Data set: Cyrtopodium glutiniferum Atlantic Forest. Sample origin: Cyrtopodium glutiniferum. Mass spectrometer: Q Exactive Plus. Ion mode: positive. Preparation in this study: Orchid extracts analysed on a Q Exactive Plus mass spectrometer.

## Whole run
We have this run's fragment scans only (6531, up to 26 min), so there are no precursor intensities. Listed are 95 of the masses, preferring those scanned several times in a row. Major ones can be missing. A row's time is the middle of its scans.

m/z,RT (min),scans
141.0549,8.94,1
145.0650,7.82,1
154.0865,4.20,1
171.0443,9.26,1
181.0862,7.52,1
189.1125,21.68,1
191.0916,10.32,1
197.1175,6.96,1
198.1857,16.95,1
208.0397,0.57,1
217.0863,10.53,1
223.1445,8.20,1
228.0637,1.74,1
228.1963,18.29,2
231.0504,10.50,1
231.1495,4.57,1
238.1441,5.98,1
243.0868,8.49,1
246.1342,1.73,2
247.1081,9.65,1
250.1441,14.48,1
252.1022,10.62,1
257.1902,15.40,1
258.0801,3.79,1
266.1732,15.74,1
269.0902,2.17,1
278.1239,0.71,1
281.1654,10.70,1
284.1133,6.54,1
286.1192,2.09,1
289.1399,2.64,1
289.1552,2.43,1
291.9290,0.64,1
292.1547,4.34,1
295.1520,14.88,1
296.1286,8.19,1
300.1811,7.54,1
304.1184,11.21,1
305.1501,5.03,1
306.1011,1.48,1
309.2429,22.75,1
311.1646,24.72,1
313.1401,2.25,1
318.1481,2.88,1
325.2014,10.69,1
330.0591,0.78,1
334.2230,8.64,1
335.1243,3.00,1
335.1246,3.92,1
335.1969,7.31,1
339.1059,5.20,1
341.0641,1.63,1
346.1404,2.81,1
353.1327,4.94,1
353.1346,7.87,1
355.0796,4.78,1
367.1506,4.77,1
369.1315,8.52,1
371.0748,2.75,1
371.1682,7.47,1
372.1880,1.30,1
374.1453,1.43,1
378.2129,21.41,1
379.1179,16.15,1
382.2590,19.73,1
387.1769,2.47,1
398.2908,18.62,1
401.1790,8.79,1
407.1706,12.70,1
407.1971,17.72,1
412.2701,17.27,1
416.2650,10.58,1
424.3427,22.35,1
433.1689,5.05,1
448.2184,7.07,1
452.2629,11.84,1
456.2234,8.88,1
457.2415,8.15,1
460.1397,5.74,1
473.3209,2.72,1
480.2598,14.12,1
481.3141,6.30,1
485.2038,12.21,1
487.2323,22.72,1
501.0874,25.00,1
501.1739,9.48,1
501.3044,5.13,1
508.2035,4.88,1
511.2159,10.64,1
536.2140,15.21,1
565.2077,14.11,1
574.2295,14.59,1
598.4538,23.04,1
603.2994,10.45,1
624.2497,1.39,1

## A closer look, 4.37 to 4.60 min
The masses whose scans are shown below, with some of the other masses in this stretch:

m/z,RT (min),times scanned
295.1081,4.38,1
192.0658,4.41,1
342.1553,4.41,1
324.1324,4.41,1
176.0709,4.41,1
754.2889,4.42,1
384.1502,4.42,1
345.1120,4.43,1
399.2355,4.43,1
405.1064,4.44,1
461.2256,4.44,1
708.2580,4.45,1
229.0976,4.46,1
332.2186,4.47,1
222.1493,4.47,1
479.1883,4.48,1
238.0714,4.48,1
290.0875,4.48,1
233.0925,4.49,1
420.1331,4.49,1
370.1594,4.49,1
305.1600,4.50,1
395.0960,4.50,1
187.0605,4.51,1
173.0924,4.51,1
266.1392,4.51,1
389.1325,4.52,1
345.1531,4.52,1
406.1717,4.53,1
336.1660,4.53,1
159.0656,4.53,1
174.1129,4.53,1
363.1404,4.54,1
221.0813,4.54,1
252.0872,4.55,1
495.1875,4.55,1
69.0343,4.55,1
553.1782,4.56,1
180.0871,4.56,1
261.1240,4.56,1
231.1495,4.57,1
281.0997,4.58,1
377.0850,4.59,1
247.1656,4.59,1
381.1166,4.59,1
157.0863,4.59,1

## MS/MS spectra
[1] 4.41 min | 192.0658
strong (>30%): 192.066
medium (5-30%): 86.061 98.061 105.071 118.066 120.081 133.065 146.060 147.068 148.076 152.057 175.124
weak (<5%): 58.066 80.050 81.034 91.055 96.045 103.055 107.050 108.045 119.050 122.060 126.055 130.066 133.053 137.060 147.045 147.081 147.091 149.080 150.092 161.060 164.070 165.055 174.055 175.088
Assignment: Ion formula C10H10NO3+; adduct and structure open.

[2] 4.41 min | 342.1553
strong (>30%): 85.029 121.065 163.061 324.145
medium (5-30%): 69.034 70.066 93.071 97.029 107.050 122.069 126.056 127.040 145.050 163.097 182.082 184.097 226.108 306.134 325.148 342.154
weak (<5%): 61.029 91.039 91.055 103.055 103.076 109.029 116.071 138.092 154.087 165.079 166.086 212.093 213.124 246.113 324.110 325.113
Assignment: Peaks explained: 121.065 C8H9O+, 85.029 C4H5O2+. Ion formula C16H24NO7+; adduct and structure open.
Ranked candidates for C16H23NO7 [M+H]+:
CC(=O)NCCc1ccc(OC2OC(CO)C(O)C(O)C2O)cc1, p=0.07
O=C(CC1OC(CO)C(O)C(O)C1O)NCCc1ccc(O)cc1 (in silico), p=0.06
something else, p=0.87

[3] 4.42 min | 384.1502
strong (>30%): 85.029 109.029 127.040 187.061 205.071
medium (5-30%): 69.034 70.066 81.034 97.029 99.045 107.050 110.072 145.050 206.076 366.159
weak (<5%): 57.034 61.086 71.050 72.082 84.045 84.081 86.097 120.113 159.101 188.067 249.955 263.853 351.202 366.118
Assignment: Ion C14H26NO11+, likely [M+NH4]+ of C14H22O11; structure open.

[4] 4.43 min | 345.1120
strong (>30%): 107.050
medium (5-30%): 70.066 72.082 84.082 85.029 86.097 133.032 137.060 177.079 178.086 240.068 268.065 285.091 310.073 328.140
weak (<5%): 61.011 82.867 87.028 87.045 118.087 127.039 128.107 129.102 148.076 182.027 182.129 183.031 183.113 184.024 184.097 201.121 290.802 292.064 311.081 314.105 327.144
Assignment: Precursor loses C2H4O2 to 285.091. Low-mass fragments fit 107.050 C7H7O+, 86.097 C5H12N+, 85.029 C4H5O2+, 84.082 C5H10N+, 70.066 C4H8N+. Often a marker: 86.097 (leucine or isoleucine immonium); isomers are possible. Formula candidates: C14H21N2O6S+, score 0.25. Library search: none.

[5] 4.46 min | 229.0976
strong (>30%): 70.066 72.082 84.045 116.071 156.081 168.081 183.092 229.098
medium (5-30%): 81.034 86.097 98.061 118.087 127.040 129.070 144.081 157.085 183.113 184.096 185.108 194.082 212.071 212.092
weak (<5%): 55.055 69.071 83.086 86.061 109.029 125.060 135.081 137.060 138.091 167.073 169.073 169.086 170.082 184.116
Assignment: Ion C13H13N2O2+, likely [M+H]+ of C13H12N2O2; structure open.
Ranked candidates for C13H12N2O2 [M+H]+:
CC1=NC(C(=O)O)Cc2c1[nH]c1ccccc21, p=0.22
1,2,3,4-tetrahydroazepino[4,5-b]indole-2-carboxylic acid, O=C(O)C1CC2=c3ccccc3=NC2=CCN1, p=0.11
1,2,5,6-tetrahydroazepino[4,5-b]indole-5-carboxylic acid, O=C(O)C1C=NCCc2c1[nH]c1ccccc21, p=0.04
something else, p=0.63

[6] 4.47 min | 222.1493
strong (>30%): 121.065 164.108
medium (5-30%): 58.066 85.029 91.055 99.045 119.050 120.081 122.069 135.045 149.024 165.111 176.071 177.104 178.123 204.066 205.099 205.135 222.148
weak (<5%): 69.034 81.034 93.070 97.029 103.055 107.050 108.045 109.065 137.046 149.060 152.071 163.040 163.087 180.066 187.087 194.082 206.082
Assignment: Assigned ions: 164.108 C10H14NO+, 121.065 C8H9O+, 91.055 C7H7+. Ion formula C13H20NO2+; adduct and structure open. Likely class: Phenols.

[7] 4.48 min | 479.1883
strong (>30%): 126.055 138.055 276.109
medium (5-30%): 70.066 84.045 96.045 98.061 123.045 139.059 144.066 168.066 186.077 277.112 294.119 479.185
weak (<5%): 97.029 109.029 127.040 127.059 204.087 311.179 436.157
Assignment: Peaks explained: 276.109 C11H18NO7+, 138.055 C7H8NO2+, 126.055 C6H8NO2+, 84.045 C4H6NO+. Ion formula C19H31N2O12+; adduct and structure open. Likely class: Organooxygen compounds.

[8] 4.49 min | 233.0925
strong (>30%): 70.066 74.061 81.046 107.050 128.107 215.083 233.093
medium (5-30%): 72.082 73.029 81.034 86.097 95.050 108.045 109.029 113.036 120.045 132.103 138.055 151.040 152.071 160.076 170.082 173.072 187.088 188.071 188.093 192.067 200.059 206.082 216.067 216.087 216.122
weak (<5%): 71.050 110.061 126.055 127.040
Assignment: Ion formula C12H13N2O3+; adduct and structure open.

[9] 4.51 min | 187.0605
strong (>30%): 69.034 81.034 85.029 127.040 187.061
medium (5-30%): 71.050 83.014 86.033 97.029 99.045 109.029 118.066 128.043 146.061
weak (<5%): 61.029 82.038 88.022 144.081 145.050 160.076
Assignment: Ion formula C8H11O5+; adduct and structure open.
Ranked candidates:
CC(=O)OC1C2OCC(O2)C(O)C1O as [M+H-H2O]+, p=0.15
CC(=O)OC1C(O)C2COC(O2)C1O as [M+H-H2O]+, p=0.12
CC(=O)OC1C2OCC(O2)C2OC21 as [M+H]+, p=0.03
something else, p=0.70

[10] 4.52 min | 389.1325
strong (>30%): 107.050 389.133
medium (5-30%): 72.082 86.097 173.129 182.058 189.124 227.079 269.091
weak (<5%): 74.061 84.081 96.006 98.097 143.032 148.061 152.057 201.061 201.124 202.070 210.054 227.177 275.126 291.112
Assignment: Ion formula probably C17H22N2NaO7+. Another ion of the same compound would help confirm this.

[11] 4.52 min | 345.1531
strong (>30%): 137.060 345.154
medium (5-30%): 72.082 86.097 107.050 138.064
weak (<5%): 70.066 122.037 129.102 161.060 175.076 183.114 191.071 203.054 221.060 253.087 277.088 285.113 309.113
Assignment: Assigned ions: 137.060 C8H9O2+, 107.050 C7H7O+. Ion C14H26NaO8+, likely [M+Na]+ of C14H26O8; structure open.

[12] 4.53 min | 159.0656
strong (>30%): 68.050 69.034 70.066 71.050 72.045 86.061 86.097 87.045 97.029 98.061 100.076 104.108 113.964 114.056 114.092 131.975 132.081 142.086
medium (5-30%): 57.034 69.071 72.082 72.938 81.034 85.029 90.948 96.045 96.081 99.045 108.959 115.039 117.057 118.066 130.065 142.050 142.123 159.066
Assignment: Precursor loses C2H4O2 to 99.045. Low-mass fragments fit 114.056 C5H8NO2+, 98.061 C5H8NO+, 97.029 C5H5O2+, 87.045 C4H7O2+, 86.061 C4H8NO+. Formula: undetermined. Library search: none.

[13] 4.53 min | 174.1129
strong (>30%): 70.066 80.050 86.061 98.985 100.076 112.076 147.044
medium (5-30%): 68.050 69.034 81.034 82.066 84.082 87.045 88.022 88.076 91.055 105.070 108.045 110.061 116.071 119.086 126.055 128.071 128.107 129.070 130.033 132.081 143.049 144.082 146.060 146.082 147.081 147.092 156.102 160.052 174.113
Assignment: Precursor loses H2O to 156.102, C2H4 to 146.082, CH2O2 to 128.107, C2H6O to 128.071. Peaks explained: 100.076 C5H10NO+, 86.061 C4H8NO+, 70.066 C4H8N+. Ion C8H16NO3+, likely [M+H]+ of C8H15NO3; structure open.

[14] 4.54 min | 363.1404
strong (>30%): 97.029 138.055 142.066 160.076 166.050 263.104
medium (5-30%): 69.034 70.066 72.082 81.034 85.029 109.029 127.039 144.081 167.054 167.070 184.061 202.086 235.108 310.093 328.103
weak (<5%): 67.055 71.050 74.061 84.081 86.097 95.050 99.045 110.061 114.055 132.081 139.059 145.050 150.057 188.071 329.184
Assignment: Ion C14H23N2O9+, likely [M+NH4]+ of C14H19NO9; structure open.

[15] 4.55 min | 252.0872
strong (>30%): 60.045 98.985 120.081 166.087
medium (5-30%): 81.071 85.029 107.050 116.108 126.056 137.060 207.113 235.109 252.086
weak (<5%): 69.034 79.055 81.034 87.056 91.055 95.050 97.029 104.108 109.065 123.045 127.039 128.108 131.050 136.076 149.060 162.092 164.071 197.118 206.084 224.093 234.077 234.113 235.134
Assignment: Precursor loses C3H2O3 to 166.087. Ion C12H14NO5+, likely [M+H]+ of C12H13NO5; structure open. Likely class: Carboxylic acids and derivatives.

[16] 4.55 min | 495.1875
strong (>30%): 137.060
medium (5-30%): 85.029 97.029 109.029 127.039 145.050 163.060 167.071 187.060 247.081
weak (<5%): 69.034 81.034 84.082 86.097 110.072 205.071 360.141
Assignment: Ion formula probably C24H31O11+.

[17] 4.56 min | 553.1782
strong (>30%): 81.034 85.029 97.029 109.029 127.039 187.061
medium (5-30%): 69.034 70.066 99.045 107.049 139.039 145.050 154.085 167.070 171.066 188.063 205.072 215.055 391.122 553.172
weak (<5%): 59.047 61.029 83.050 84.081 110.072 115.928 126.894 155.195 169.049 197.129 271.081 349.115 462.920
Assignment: Fragment formulas: 187.061 C8H11O5+, 127.039 C6H7O3+, 85.029 C4H5O2+, 81.034 C5H5O+. Ion formula C22H33O16+; adduct and structure open.

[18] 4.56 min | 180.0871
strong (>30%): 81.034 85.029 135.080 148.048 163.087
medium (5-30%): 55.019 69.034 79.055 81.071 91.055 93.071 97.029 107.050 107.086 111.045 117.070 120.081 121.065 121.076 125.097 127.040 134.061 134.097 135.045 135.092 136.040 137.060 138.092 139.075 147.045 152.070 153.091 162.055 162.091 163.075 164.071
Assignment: Ion formula probably C6H14NO5+. Much of the strong signal is not assigned to this ion.

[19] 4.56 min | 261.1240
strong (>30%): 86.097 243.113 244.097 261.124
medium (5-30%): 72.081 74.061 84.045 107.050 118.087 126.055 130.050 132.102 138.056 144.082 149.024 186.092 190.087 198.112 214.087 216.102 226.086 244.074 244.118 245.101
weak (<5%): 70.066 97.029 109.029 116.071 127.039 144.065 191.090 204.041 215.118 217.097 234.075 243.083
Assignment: Precursor loses NH3 to 244.097, H2O to 243.113, CH3NO to 216.102, C2H5NO2 to 186.092. Fragments: 244.097 C14H14NO3+, 243.113 C14H15N2O2+, 86.097 C5H12N+, 84.045 C4H6NO+. Ion C14H17N2O3+, likely [M+H]+ of C14H16N2O3; structure open.

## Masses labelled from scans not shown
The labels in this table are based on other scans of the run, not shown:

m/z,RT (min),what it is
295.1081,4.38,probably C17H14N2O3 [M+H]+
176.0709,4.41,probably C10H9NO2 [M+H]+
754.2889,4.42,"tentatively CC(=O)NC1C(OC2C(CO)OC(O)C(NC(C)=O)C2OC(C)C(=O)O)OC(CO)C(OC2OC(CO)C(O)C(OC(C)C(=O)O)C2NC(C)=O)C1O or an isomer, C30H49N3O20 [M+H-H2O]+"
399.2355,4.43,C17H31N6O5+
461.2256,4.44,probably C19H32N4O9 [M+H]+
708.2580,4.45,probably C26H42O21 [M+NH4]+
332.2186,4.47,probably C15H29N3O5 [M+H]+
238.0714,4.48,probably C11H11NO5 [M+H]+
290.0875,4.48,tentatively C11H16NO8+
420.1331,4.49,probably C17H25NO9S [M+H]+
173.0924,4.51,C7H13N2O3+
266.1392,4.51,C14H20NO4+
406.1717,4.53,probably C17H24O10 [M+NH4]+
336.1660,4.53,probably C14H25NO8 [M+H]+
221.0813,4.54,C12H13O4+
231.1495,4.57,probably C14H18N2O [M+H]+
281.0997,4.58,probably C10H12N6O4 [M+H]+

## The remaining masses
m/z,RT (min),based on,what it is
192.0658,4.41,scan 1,C10H10NO3+
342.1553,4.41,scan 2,C16H24NO7+
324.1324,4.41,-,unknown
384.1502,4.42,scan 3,probably C14H22O11 [M+NH4]+
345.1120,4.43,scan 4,unknown
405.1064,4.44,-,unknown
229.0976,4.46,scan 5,probably C13H12N2O2 [M+H]+
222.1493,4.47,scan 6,C13H20NO2+
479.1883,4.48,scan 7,C19H31N2O12+
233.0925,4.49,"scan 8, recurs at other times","C12H13N2O3+ (perhaps background, or a peak's tail)"
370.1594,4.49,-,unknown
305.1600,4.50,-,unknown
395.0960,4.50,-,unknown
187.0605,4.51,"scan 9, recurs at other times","C8H11O5+ (perhaps background, or a peak's tail)"
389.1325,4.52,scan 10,tentatively C17H22N2NaO7+
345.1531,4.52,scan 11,probably C14H26O8 [M+Na]+
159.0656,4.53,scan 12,unknown
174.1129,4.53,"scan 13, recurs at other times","probably C8H15NO3 [M+H]+ (perhaps background, or a peak's tail)"
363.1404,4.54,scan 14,probably C14H19NO9 [M+NH4]+
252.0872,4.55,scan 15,probably C12H13NO5 [M+H]+
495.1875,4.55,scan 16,tentatively C24H31O11+
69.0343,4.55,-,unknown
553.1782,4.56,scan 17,C22H33O16+
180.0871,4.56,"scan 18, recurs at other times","tentatively C6H14NO5+ (the spectrum may be mixed) (perhaps background, or a peak's tail)"
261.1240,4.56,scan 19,probably C14H16N2O3 [M+H]+
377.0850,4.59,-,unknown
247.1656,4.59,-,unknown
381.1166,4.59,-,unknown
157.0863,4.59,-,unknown